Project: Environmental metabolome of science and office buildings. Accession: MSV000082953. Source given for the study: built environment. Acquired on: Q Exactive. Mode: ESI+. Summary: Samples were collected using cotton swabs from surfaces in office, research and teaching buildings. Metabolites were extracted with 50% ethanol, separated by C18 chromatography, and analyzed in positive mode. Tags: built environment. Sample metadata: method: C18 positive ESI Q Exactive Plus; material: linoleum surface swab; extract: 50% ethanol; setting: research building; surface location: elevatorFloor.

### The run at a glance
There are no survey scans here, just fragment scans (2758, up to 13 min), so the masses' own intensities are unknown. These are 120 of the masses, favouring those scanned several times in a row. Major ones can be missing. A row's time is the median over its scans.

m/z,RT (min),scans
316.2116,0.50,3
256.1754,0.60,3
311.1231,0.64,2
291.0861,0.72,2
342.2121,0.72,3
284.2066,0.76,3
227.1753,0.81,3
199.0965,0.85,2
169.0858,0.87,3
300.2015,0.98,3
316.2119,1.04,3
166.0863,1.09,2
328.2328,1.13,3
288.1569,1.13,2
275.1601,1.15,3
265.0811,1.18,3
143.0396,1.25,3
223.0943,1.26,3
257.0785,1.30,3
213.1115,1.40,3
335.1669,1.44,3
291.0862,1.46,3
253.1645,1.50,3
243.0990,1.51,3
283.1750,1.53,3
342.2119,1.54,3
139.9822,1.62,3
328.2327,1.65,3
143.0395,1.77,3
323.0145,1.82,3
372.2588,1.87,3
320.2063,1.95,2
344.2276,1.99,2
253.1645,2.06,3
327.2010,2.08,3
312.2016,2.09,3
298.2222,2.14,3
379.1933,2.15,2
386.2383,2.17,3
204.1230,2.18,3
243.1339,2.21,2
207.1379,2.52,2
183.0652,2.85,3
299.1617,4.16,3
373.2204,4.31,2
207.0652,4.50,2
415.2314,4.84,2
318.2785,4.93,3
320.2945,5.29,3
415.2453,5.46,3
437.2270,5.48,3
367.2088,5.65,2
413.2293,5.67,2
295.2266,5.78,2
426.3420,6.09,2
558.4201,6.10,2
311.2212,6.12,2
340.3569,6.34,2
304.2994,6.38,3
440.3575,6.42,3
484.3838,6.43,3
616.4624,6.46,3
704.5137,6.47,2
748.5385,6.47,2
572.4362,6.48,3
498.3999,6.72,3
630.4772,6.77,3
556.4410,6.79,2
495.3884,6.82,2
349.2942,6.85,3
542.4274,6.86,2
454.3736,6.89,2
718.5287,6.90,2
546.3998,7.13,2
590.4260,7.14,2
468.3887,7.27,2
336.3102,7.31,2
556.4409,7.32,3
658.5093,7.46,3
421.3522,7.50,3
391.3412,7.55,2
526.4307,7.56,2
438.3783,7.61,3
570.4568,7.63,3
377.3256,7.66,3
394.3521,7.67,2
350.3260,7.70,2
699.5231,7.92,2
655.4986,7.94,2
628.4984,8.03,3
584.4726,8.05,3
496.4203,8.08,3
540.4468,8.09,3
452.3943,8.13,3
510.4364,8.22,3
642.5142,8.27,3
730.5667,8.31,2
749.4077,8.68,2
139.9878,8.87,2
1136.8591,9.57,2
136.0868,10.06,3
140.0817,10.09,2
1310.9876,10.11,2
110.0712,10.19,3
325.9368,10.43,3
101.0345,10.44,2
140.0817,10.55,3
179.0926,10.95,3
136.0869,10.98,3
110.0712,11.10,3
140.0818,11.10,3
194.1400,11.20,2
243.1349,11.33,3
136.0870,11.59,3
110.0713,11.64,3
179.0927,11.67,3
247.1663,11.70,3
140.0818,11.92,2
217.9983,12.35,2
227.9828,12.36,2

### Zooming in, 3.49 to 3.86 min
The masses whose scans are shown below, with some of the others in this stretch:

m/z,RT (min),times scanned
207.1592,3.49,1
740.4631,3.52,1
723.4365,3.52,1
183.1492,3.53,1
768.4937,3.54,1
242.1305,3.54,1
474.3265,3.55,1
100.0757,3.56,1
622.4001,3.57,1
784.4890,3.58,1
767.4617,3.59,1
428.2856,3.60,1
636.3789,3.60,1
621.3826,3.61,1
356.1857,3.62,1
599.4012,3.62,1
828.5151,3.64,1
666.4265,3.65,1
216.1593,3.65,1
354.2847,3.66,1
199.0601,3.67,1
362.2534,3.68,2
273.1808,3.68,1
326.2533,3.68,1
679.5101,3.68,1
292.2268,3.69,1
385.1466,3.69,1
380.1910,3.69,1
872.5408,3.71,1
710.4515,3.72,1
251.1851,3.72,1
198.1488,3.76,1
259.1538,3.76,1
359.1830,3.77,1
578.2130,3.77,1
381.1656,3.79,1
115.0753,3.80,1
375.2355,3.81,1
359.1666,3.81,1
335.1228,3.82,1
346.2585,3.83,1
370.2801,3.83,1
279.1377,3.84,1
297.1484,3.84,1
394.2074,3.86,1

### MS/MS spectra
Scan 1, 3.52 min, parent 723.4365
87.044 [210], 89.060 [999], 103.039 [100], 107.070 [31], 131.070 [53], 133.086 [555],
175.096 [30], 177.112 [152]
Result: Best structure, with high confidence: HO-PEG16-OH, OCCOCCOCCOCCOCCOCCOCCOCCOCCOCCOCCOCCOCCOCCOCCOCCO (C32H66O17, [M+H]+). Class: Organooxygen compounds.
Structure candidates for C32H66O17 [M+H]+, most likely first:
HO-PEG16-OH, OCCOCCOCCOCCOCCOCCOCCOCCOCCOCCOCCOCCOCCOCCOCCOCCO: 0.95
something else: 0.05
Peak assignments:
87.044 C4H7O2+
89.060 C4H9O2+ (piece *CCOCCO)
103.039 C4H7O3+
131.070 C6H11O3+
177.112 C8H17O4+ (piece *CCOCCOCCOCCO)

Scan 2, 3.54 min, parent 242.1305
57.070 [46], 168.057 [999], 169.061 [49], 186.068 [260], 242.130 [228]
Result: Best structure, with high confidence: threo-Dihydrobupropion, CC(NC(C)(C)C)C(O)c1cccc(Cl)c1 (C13H20ClNO, [M+H]+). Class: Benzene and substituted derivatives.
Structure candidates for C13H20ClNO [M+H]+, most likely first:
threo-Dihydrobupropion, CC(NC(C)(C)C)C(O)c1cccc(Cl)c1: 0.97
something else: 0.03
Peak assignments:
57.070 C4H9+ (piece *C(C)(C)C)
168.057 C9H11ClN+
186.068 C9H13ClNO+ (piece *NC(C)C(O)c1cccc(Cl)c1)
242.130 precursor

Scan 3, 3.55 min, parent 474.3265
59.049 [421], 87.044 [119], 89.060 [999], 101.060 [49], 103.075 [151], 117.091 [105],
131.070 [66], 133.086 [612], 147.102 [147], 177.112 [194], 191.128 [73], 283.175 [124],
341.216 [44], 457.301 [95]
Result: Likely formula C21H44O10 ([M+NH4]+, ion C21H48NO10+). Class: Organooxygen compounds.
Structure candidates for C21H44O10 [M+NH4]+, most likely first:
CCOCCOCCOCCOCCOCCOCCOCCOCCOCCOC: 0.12
something else: 0.88
Peak assignments:
59.049 C3H7O+
87.044 C4H7O2+
89.060 C4H9O2+
101.060 C5H9O2+
103.075 C5H11O2+
117.091 C6H13O2+
131.070 C6H11O3+
147.102 C7H15O3+
177.112 C8H17O4+
191.128 C9H19O4+
283.175 C12H27O7+
341.216 C15H33O8+
457.301 C21H45O10+

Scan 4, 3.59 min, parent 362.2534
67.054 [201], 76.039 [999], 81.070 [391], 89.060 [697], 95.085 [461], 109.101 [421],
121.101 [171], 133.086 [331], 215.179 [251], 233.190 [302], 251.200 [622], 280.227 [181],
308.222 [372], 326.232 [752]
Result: Likely formula C18H35NO6 ([M+H]+, ion C18H36NO6+). Class: Carboxylic acids and derivatives.
Structure candidates for C18H35NO6 [M+H]+, most likely first:
O=C(O)CNC(=O)CCCCCCCC(O)C(O)CCCCCCO (in silico): 0.16
something else: 0.84
Peak assignments:
67.054 C5H7+
76.039 C2H6NO2+
81.070 C6H9+
89.060 C4H9O2+
95.085 C7H11+
109.101 C8H13+
121.101 C9H13+
215.179 C16H23+
233.190 C16H25O+
251.200 C16H27O2+
280.227 C17H30NO2+
308.222 C18H30NO3+
326.232 C18H32NO4+

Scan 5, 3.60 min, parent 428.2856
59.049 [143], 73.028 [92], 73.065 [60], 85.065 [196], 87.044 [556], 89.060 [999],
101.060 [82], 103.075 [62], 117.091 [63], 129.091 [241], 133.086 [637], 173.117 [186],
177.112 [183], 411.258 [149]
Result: Tentatively C=CCOCCOCCOCCOCCOCCOCCOCCOCCO (C19H38O9, [M+NH4]+). Class: Organooxygen compounds.
Structure candidates for C19H38O9 [M+NH4]+, most likely first:
C=CCOCCOCCOCCOCCOCCOCCOCCOCCO: 0.59
C=C(C)OCCOCCOCCOCCOCCOCCOCCOCCO: 0.05
something else: 0.36
Peak assignments:
59.049 C3H7O+
73.028 C3H5O2+
73.065 C4H9O+
85.065 C5H9O+
87.044 C4H7O2+
89.060 C4H9O2+
101.060 C5H9O2+
103.075 C5H11O2+
117.091 C6H13O2+
129.091 C7H13O2+
173.117 C9H17O3+
177.112 C8H17O4+
411.258 C19H39O9+

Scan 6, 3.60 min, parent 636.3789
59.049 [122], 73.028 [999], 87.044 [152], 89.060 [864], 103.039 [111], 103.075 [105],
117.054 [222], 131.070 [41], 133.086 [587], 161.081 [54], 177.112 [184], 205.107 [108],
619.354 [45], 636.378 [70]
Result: Likely formula C27H54O15 ([M+NH4]+, ion C27H58NO15+). Class: Carboxylic acids and derivatives.
Structure candidates for C27H54O15 [M+NH4]+, most likely first:
O=C(O)CCOCCOCCOCCOCCOCCOCCOCCOCCOCCOCCOCCOCCO: 0.16
O=COCCOCCOCCOCCOCCOCCOCCOCCOCCOCCOCCOCCOCCO (in silico): 0.11
COC(=O)COCCOCCOCCOCCOCCOCCOCCOCCOCCOCCOCCOCCO: 0.07
something else: 0.66
Peak assignments:
59.049 C3H7O+
73.028 C3H5O2+
87.044 C4H7O2+
89.060 C4H9O2+
103.039 C4H7O3+
103.075 C5H11O2+
117.054 C5H9O3+
131.070 C6H11O3+
161.081 C7H13O4+
177.112 C8H17O4+
205.107 C9H17O5+
619.354 C27H55O15+
636.378 precursor

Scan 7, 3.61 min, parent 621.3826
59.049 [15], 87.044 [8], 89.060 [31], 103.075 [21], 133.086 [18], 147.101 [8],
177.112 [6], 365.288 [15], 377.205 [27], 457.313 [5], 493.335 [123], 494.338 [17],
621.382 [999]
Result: Likely formula C30H54N4O8 ([M+Na]+, ion C30H54N4NaO8+). This ion alone may not settle the call.
Peak assignments:
59.049 C3H7O+
87.044 C4H7O2+
103.075 C5H11O2+
147.101 C7H15O3+
377.205 C18H30N2NaO5+
493.335 C24H46N4NaO5+
621.382 precursor

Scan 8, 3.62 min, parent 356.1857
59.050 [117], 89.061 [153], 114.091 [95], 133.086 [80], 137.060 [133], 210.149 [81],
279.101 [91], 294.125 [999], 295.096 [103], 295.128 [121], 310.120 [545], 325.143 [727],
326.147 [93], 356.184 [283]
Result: Level 3: C21H25NO4 | [M+H]+ | Glaucine or isomer | c1(OC)cc2c(cc1OC)-c1c(OC)c(OC)cc3c1C(C2)N(C)CC3. (Alkaloids and derivatives > Aporphines).
Peak assignments:
279.101 C18H15O3+
294.125 C19H18O3+•
310.120 C19H18O4+•
325.143 C20H21O4+
356.184 precursor

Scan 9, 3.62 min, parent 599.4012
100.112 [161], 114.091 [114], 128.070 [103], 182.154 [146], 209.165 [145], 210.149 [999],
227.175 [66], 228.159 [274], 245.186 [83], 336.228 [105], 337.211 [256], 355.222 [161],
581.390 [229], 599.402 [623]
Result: Comes out with scan 7, and the two masses fit one molecule, C30H54N4O8, as [M+Na]+ there and [M+H]+ here. [M+H]+ of C30H54N4O8; a weak lead is O=C(O)CCCCCNC(=O)CCCCCNC(=O)CCCCCNC(=O)CCCCCNC(=O)CCCCC(=O)O or something close to it. Class: Fatty Acyls.
Structure candidates for C30H54N4O8 [M+H]+, most likely first:
O=C(O)CCCCCNC(=O)CCCCCNC(=O)CCCCCNC(=O)CCCCCNC(=O)CCCCC(=O)O: 0.13
something else: 0.87
Peak assignments:
100.112 C6H14N+
114.091 C6H12NO+
128.070 C6H10NO2+
182.154 C11H20NO+
209.165 C12H21N2O+
210.149 C12H20NO2+
227.175 C12H23N2O2+
228.159 C12H22NO3+
245.186 C12H25N2O3+
336.228 C18H30N3O3+
337.211 C18H29N2O4+
355.222 C18H31N2O5+
581.390 C30H53N4O7+
599.402 precursor

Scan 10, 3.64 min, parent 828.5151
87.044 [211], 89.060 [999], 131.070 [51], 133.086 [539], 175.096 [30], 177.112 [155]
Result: Likely OCCOCCOCCOCCOCCOCCOCCOCCOCCOCCOCCOCCOCCOCCOCCOCCOCCOCCO (C36H74O19, [M+NH4]+). Class: Organooxygen compounds.
Structure candidates for C36H74O19 [M+NH4]+, most likely first:
OCCOCCOCCOCCOCCOCCOCCOCCOCCOCCOCCOCCOCCOCCOCCOCCOCCOCCO: 0.70
something else: 0.30
Peak assignments:
87.044 C4H7O2+
89.060 C4H9O2+ (piece *CCOCCO)
131.070 C6H11O3+
177.112 C8H17O4+ (piece *CCOCCOCCOCCO)

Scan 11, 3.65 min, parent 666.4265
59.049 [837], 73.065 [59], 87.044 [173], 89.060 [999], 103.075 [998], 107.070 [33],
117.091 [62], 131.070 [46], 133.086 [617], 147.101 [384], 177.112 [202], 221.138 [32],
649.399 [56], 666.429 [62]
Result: Likely COCCOCCOCCOCCOCCOCCOCCOCCOCCOCCOCCOCCOCCOCCO (C29H60O15, [M+NH4]+). Class: Organooxygen compounds.
Structure candidates for C29H60O15 [M+NH4]+, most likely first:
COCCOCCOCCOCCOCCOCCOCCOCCOCCOCCOCCOCCOCCOCCO: 0.70
something else: 0.30
Peak assignments:
59.049 C3H7O+
73.065 C4H9O+
87.044 C4H7O2+
89.060 C4H9O2+
103.075 C5H11O2+ (piece *CCOCCOC)
117.091 C6H13O2+
131.070 C6H11O3+
147.101 C7H15O3+ (piece *CCOCCOCCOC)
177.112 C8H17O4+
649.399 C29H61O15+
666.429 precursor

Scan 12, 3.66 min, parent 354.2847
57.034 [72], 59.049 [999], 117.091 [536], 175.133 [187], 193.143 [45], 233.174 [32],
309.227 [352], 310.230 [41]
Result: Likely formula C17H36O6 ([M+NH4]+, ion C17H40NO6+). Class: Organooxygen compounds.
Structure candidates for C17H36O6 [M+NH4]+, most likely first:
CCOCC(C)OCC(C)OCC(C)OCC(C)OCC(C)O: 0.46
CCOC(C)COC(C)COC(C)COC(C)COC(C)CO: 0.29
something else: 0.25
Peak assignments:
57.034 C3H5O+
59.049 C3H7O+
117.091 C6H13O2+
175.133 C9H19O3+
193.143 C9H21O4+
309.227 C15H33O6+

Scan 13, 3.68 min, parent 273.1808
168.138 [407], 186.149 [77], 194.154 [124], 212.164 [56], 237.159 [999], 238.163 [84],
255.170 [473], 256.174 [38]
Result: Likely formula C13H24N2O4 ([M+H]+, ion C13H25N2O4+). Class: Fatty Acyls.
Peak assignments:
168.138 C10H18NO+
186.149 C10H20NO2+
194.154 C12H20NO+
212.164 C12H22NO2+
237.159 C13H21N2O2+
255.170 C13H23N2O3+

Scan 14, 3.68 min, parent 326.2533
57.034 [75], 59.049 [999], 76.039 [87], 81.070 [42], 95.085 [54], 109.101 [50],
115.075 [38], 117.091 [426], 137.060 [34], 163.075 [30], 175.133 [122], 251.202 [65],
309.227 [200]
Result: Tentatively PPG (5), CC(O)COC(C)COC(C)COC(C)COC(C)CO (C15H32O6, [M+NH4]+). Class: Organooxygen compounds.
Structure candidates for C15H32O6 [M+NH4]+, most likely first:
PPG (5), CC(O)COC(C)COC(C)COC(C)COC(C)CO: 0.68
OCCCOCCCOCCCOCCCOCCCO: 0.09
CC(O)COCC(C)OC(C)COCC(C)OC(C)CO: 0.03
something else: 0.20
Peak assignments:
57.034 C3H5O+
59.049 C3H7O+
81.070 C6H9+
95.085 C7H11+
109.101 C8H13+
117.091 C6H13O2+
175.133 C9H19O3+
309.227 C15H33O6+

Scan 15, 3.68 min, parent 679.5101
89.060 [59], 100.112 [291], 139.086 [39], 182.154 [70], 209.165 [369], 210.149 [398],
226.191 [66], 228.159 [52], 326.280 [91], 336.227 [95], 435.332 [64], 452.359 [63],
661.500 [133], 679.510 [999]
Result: [M+H]+ of C36H66N6O6; a weak lead is O=C1CCCCC(=O)NCCCCCCNC(=O)CCCCC(=O)NCCCCCCNC(=O)CCCCC(=O)NCCCCCCN1 or something close to it. Class: Lactams.
Structure candidates for C36H66N6O6 [M+H]+, most likely first:
O=C1CCCCC(=O)NCCCCCCNC(=O)CCCCC(=O)NCCCCCCNC(=O)CCCCC(=O)NCCCCCCN1: 0.35
something else: 0.65
Peak assignments:
100.112 C6H14N+
139.086 C7H11N2O+
182.154 C11H20NO+
209.165 C12H21N2O+
210.149 C12H20NO2+
226.191 C12H24N3O+
228.159 C12H22NO3+
326.280 C18H36N3O2+
336.227 C18H30N3O3+
435.332 C24H43N4O3+
452.359 C24H46N5O3+
661.500 C36H65N6O5+
679.510 precursor

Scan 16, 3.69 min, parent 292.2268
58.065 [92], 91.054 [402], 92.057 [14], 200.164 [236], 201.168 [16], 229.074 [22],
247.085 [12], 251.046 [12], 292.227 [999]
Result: Likely formula C18H30NO2 ([M]+, ion C18H30NO2+). Class: Benzene and substituted derivatives.
Structure candidates for C18H30NO2 [M]+, most likely first:
C[N+](C)(CCCCCCCCC(=O)O)Cc1ccccc1 (in silico): 0.13
something else: 0.87
Peak assignments:
58.065 C3H8N+
91.054 C7H7+
200.164 C11H22NO2+
292.227 precursor

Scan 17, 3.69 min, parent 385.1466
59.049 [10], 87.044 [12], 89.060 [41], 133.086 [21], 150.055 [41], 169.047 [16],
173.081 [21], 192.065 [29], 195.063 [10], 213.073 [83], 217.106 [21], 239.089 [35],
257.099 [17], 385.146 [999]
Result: Likely formula C16H26O9 ([M+Na]+, ion C16H26NaO9+).
Peak assignments:
59.049 C3H7O+
87.044 C4H7O2+
89.060 C4H9O2+
169.047 C6H10NaO4+
173.081 C8H13O4+
195.063 C8H12NaO4+
213.073 C8H14NaO5+
217.106 C10H17O5+
239.089 C10H16NaO5+
257.099 C10H18NaO6+
385.146 precursor

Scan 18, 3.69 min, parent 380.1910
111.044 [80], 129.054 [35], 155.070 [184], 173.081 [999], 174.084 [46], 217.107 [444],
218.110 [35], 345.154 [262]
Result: Elutes with scan 17, and the two masses fit one molecule, C16H26O9, as [M+Na]+ there and [M+NH4]+ here. Likely O=C(O)CCCCC(=O)OCCOCCOC(=O)CCCCC(=O)O (C16H26O9, [M+NH4]+). Class: Carboxylic acids and derivatives.
Structure candidates for C16H26O9 [M+NH4]+, most likely first:
O=C(O)CCCCC(=O)OCCOCCOC(=O)CCCCC(=O)O: 0.78
something else: 0.22
Peak assignments:
111.044 C6H7O2+
155.070 C8H11O3+
173.081 C8H13O4+ (piece *CCOC(=O)CCCCC(=O)O)
217.107 C10H17O5+ (piece *CCOCCOC(=O)CCCCC(=O)O)
345.154 C16H25O8+

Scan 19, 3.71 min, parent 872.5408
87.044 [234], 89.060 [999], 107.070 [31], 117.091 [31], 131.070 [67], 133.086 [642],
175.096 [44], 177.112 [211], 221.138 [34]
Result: Likely OCCOCCOCCOCCOCCOCCOCCOCCOCCOCCOCCOCCOCCOCCOCCOCCOCCOCCOCCO (C38H78O20, [M+NH4]+). Class: Organooxygen compounds.
Structure candidates for C38H78O20 [M+NH4]+, most likely first:
OCCOCCOCCOCCOCCOCCOCCOCCOCCOCCOCCOCCOCCOCCOCCOCCOCCOCCOCCO: 0.73
something else: 0.27
Peak assignments:
87.044 C4H7O2+
89.060 C4H9O2+ (piece *CCOCCO)
131.070 C6H11O3+
175.096 C8H15O4+
177.112 C8H17O4+ (piece *CCOCCOCCOCCO)

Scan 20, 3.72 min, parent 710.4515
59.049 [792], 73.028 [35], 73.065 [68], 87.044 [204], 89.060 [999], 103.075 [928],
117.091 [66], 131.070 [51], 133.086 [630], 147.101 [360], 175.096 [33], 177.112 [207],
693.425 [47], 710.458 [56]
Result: Tentatively COCCOCCOCCOCCOCCOCCOCCOCCOCCOCCOCCOCCOCCOCCOCCO (C31H64O16, [M+NH4]+). Class: Organooxygen compounds.
Structure candidates for C31H64O16 [M+NH4]+, most likely first:
COCCOCCOCCOCCOCCOCCOCCOCCOCCOCCOCCOCCOCCOCCOCCO: 0.53
something else: 0.47
Peak assignments:
59.049 C3H7O+
73.065 C4H9O+
87.044 C4H7O2+
89.060 C4H9O2+
103.075 C5H11O2+
117.091 C6H13O2+
131.070 C6H11O3+
147.101 C7H15O3+
177.112 C8H17O4+
693.425 C31H65O16+
710.458 precursor

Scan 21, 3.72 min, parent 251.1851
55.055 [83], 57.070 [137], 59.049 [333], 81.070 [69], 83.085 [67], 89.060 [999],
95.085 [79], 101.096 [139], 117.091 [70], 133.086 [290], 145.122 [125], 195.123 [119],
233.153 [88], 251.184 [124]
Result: Level 3: C12H26O5 | [M+H]+ | Tetraethyleneglycol monobutyl ether or isomer | CCCCOCCOCCOCCOCCO.
Peak assignments:
55.055 C4H7+
57.070 C4H9+
59.049 C3H7O+
83.085 C6H11+
89.060 C4H9O2+
101.096 C6H13O+
117.091 C6H13O2+
145.122 C8H17O2+
195.123 C8H19O5+
251.184 precursor

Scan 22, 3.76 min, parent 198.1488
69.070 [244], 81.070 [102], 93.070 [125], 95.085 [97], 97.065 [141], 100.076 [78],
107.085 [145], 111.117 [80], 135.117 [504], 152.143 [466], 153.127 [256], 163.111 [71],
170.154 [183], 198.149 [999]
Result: Ion formula C11H20NO2+; adduct and structure open.
Peak assignments:
69.070 C5H9+
81.070 C6H9+
93.070 C7H9+
95.085 C7H11+
97.065 C6H9O+
100.076 C5H10NO+
107.085 C8H11+
111.117 C8H15+
135.117 C10H15+
152.143 C10H18N+
153.127 C10H17O+
163.111 C11H15O+
170.154 C10H20NO+
198.149 precursor

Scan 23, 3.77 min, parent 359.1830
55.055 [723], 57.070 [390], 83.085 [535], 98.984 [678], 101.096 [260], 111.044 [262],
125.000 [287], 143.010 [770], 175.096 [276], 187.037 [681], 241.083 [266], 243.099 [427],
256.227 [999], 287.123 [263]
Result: Likely formula C14H31O8P ([M+H]+, ion C14H32O8P+). Class: Organic phosphoric acids and derivatives.
Peak assignments:
55.055 C4H7+
57.070 C4H9+
83.085 C6H11+
98.984 H4O4P+
101.096 C6H13O+
111.044 C6H7O2+
125.000 C2H6O4P+
143.010 C2H8O5P+
175.096 C8H15O4+
187.037 C4H12O6P+
241.083 C8H18O6P+
243.099 C8H20O6P+

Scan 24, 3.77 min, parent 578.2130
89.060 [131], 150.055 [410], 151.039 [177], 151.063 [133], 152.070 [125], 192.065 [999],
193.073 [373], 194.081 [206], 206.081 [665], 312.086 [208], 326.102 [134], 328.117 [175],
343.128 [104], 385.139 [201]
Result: [M+H]+ of C30H31N3O9; a weak lead is CC(=O)NCCc1ccc2c(c1)OC(c1ccc3c(c1)OC(NC(C)=O)C(c1ccc(O)c(O)c1)O3)C(NC(C)=O)O2 or something close to it. Class: Benzodioxanes.
Structure candidates for C30H31N3O9 [M+H]+, most likely first:
CC(=O)NCCc1ccc2c(c1)OC(NC(C)=O)C(c1ccc3c(c1)OC(NC(C)=O)C(c1ccc(O)c(O)c1)O3)O2: 0.11
CC(=O)NCCc1ccc2c(c1)OC(c1ccc3c(c1)OC(NC(C)=O)C(c1ccc(O)c(O)c1)O3)C(NC(C)=O)O2: 0.11
CC(=O)NCCc1ccc2c(c1)OC(c1ccc3c(c1)OC(c1ccc(O)c(O)c1)C(NC(C)=O)O3)C(NC(C)=O)O2: 0.11
CC(=O)NCCc1ccc2c(c1)OC(NC(C)=O)C(c1ccc3c(c1)OC(c1ccc(O)c(O)c1)C(NC(C)=O)O3)O2: 0.10
something else: 0.57
Peak assignments:
89.060 C4H9O2+
150.055 C8H8NO2+
151.039 C8H7O3+
151.063 C8H9NO2+•
152.070 C8H10NO2+
192.065 C10H10NO3+
193.073 C10H11NO3+•
194.081 C10H12NO3+
206.081 C11H12NO3+
312.086 C17H14NO5+
326.102 C18H16NO5+
328.117 C18H18NO5+
343.128 C18H19N2O5+
385.139 C20H21N2O6+

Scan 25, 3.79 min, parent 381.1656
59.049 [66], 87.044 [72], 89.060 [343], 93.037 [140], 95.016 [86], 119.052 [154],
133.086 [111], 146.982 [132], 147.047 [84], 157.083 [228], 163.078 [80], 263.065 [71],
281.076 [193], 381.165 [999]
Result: Elutes with scan 23, and together they fit one molecule, C14H31O8P, as [M+H]+ there and [M+Na]+ here. So this ion is probably C14H31NaO8P+.
Peak assignments:
59.049 C3H7O+
87.044 C4H7O2+
89.060 C4H9O2+
146.982 C2H5NaO4P+
157.083 C6H14NaO3+
263.065 C8H17NaO6P+
281.076 C8H19NaO7P+
381.165 precursor

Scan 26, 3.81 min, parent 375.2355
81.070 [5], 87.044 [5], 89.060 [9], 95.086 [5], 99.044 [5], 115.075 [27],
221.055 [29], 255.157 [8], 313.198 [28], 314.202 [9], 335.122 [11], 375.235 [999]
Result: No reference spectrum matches. Formula: undetermined. By mass alone: 115.075 C6H11O2+, 99.044 C5H7O2+, 95.086 C7H11+, 89.060 C4H9O2+, 87.044 C4H7O2+, 81.070 C6H9+. Often a marker: 89.060 (polyethylene glycol unit); isomers are possible.

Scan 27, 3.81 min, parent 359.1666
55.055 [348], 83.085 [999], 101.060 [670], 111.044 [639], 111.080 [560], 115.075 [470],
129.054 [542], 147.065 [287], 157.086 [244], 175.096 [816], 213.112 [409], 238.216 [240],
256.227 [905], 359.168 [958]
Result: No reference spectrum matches. Formula: undetermined. By mass alone: 157.086 C8H13O3+, 147.065 C6H11O4+, 129.054 C6H9O3+, 115.075 C6H11O2+, 111.080 C7H11O+, 111.044 C6H7O2+, 101.060 C5H9O2+, 83.085 C6H11+, 55.055 C4H7+.

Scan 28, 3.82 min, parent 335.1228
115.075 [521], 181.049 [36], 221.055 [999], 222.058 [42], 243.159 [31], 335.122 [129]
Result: Ion formula probably C12H25NaO7P+.
Peak assignments:
115.075 C6H11O2+
221.055 C6H15NaO5P+
335.122 precursor

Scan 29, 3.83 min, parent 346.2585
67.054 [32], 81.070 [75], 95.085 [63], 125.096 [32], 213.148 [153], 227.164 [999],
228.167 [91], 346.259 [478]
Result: Likely formula C18H32O5 ([M+NH4]+, ion C18H36NO5+).
Peak assignments:
81.070 C6H9+
95.085 C7H11+
213.148 C12H21O3+
227.164 C13H23O3+
346.259 precursor

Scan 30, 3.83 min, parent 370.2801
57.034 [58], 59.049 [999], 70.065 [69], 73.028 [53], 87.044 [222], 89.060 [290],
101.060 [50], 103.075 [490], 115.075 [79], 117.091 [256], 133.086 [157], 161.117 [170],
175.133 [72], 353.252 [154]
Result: Ion formula probably C17H40NO7+.
Peak assignments:
57.034 C3H5O+
59.049 C3H7O+
73.028 C3H5O2+
87.044 C4H7O2+
89.060 C4H9O2+
101.060 C5H9O2+
103.075 C5H11O2+
115.075 C6H11O2+
117.091 C6H13O2+
161.117 C8H17O3+
175.133 C9H19O3+
353.252 C17H37O7+

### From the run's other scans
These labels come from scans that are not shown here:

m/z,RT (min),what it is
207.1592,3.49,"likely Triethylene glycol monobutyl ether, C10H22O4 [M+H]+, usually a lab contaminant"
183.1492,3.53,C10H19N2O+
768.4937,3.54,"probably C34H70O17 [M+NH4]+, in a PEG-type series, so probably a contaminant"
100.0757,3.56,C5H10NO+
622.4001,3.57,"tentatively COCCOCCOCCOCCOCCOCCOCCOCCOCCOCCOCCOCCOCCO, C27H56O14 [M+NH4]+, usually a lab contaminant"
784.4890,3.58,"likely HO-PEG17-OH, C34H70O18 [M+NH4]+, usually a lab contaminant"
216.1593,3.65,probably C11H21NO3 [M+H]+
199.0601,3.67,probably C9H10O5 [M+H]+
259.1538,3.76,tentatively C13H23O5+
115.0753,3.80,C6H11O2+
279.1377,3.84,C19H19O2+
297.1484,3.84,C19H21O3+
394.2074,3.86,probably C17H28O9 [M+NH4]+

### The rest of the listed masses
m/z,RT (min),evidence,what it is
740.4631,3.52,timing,"probably [M+NH4]+ of the molecule that gives 723.4365 (HO-PEG16-OH), usually a lab contaminant"
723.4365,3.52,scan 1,"HO-PEG16-OH, C32H66O17 [M+H]+, usually a lab contaminant"
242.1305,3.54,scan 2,"threo-Dihydrobupropion, C13H20ClNO [M+H]+"
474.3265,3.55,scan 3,probably C21H44O10 [M+NH4]+
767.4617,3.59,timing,"probably [M+H]+ of the molecule that gives 784.4890 (likely HO-PEG17-OH), usually a lab contaminant"
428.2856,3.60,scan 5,"tentatively C=CCOCCOCCOCCOCCOCCOCCOCCOCCO, C19H38O9 [M+NH4]+, usually a lab contaminant"
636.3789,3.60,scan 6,probably C27H54O15 [M+NH4]+
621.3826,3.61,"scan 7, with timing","probably [M+Na]+ of the molecule that gives 599.4012 (C30H54N4O8), usually a lab contaminant"
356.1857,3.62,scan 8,"tentatively Glaucine or an isomer, C21H25NO4 [M+H]+"
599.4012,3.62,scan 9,"tentatively O=C(O)CCCCCNC(=O)CCCCCNC(=O)CCCCCNC(=O)CCCCCNC(=O)CCCCC(=O)O or an isomer, C30H54N4O8 [M+H]+, usually a lab contaminant"
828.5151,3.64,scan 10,"likely OCCOCCOCCOCCOCCOCCOCCOCCOCCOCCOCCOCCOCCOCCOCCOCCOCCOCCO, C36H74O19 [M+NH4]+, usually a lab contaminant"
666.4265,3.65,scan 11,"likely COCCOCCOCCOCCOCCOCCOCCOCCOCCOCCOCCOCCOCCOCCO, C29H60O15 [M+NH4]+, usually a lab contaminant"
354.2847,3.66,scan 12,probably C17H36O6 [M+NH4]+
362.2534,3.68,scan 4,probably C18H35NO6 [M+H]+
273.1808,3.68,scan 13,probably C13H24N2O4 [M+H]+
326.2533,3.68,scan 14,"tentatively PPG (5), C15H32O6 [M+NH4]+, usually a lab contaminant"
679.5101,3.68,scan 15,"tentatively O=C1CCCCC(=O)NCCCCCCNC(=O)CCCCC(=O)NCCCCCCNC(=O)CCCCC(=O)NCCCCCCN1 or an isomer, C36H66N6O6 [M+H]+, usually a lab contaminant"
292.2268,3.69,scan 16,probably C18H30NO2 [M]+
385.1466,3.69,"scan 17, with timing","probably [M+Na]+ of the molecule that gives 380.1910 (likely O=C(O)CCCCC(=O)OCCOCCOC(=O)CCCCC(=O)O), usually a lab contaminant"
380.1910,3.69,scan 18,"likely O=C(O)CCCCC(=O)OCCOCCOC(=O)CCCCC(=O)O, C16H26O9 [M+NH4]+, usually a lab contaminant"
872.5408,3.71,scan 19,"likely OCCOCCOCCOCCOCCOCCOCCOCCOCCOCCOCCOCCOCCOCCOCCOCCOCCOCCOCCO, C38H78O20 [M+NH4]+, usually a lab contaminant"
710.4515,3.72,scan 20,"tentatively COCCOCCOCCOCCOCCOCCOCCOCCOCCOCCOCCOCCOCCOCCOCCO, C31H64O16 [M+NH4]+, usually a lab contaminant"
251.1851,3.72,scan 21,"tentatively Tetraethyleneglycol monobutyl ether or an isomer, C12H26O5 [M+H]+, usually a lab contaminant"
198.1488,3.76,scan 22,C11H20NO2+
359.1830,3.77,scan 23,probably C14H31O8P [M+H]+
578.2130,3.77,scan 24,"tentatively CC(=O)NCCc1ccc2c(c1)OC(c1ccc3c(c1)OC(NC(C)=O)C(c1ccc(O)c(O)c1)O3)C(NC(C)=O)O2 or an isomer, C30H31N3O9 [M+H]+"
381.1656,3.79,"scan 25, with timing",probably [M+Na]+ of the molecule that gives 359.1830 (C14H31O8P)
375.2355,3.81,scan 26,unlabelled
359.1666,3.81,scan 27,unlabelled
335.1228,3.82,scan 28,tentatively C12H25NaO7P+
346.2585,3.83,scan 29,probably C18H32O5 [M+NH4]+
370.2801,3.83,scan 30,tentatively C17H40NO7+

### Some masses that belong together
- At 3.52 min, 2 masses probably come from one molecule, HO-PEG16-OH (C32H66O17), usually a lab contaminant: 723.4365 [M+H]+ and 740.4631 [M+NH4]+.
- At 3.58 min, 2 masses probably come from one molecule, likely HO-PEG17-OH (C34H70O18), usually a lab contaminant: 784.4890 [M+NH4]+ and 767.4617 [M+H]+.
- At 3.62 min, 2 masses probably come from one molecule, tentatively O=C(O)CCCCCNC(=O)CCCCCNC(=O)CCCCCNC(=O)CCCCCNC(=O)CCCCC(=O)O or an isomer (C30H54N4O8), usually a lab contaminant: 599.4012 [M+H]+ and 621.3826 [M+Na]+.
- At 3.69 min, 2 masses probably come from one molecule, likely O=C(O)CCCCC(=O)OCCOCCOC(=O)CCCCC(=O)O (C16H26O9), usually a lab contaminant: 380.1910 [M+NH4]+ and 385.1466 [M+Na]+.
- At 3.77 min, 2 masses probably come from one molecule, C14H31O8P: 359.1830 [M+H]+ and 381.1656 [M+Na]+.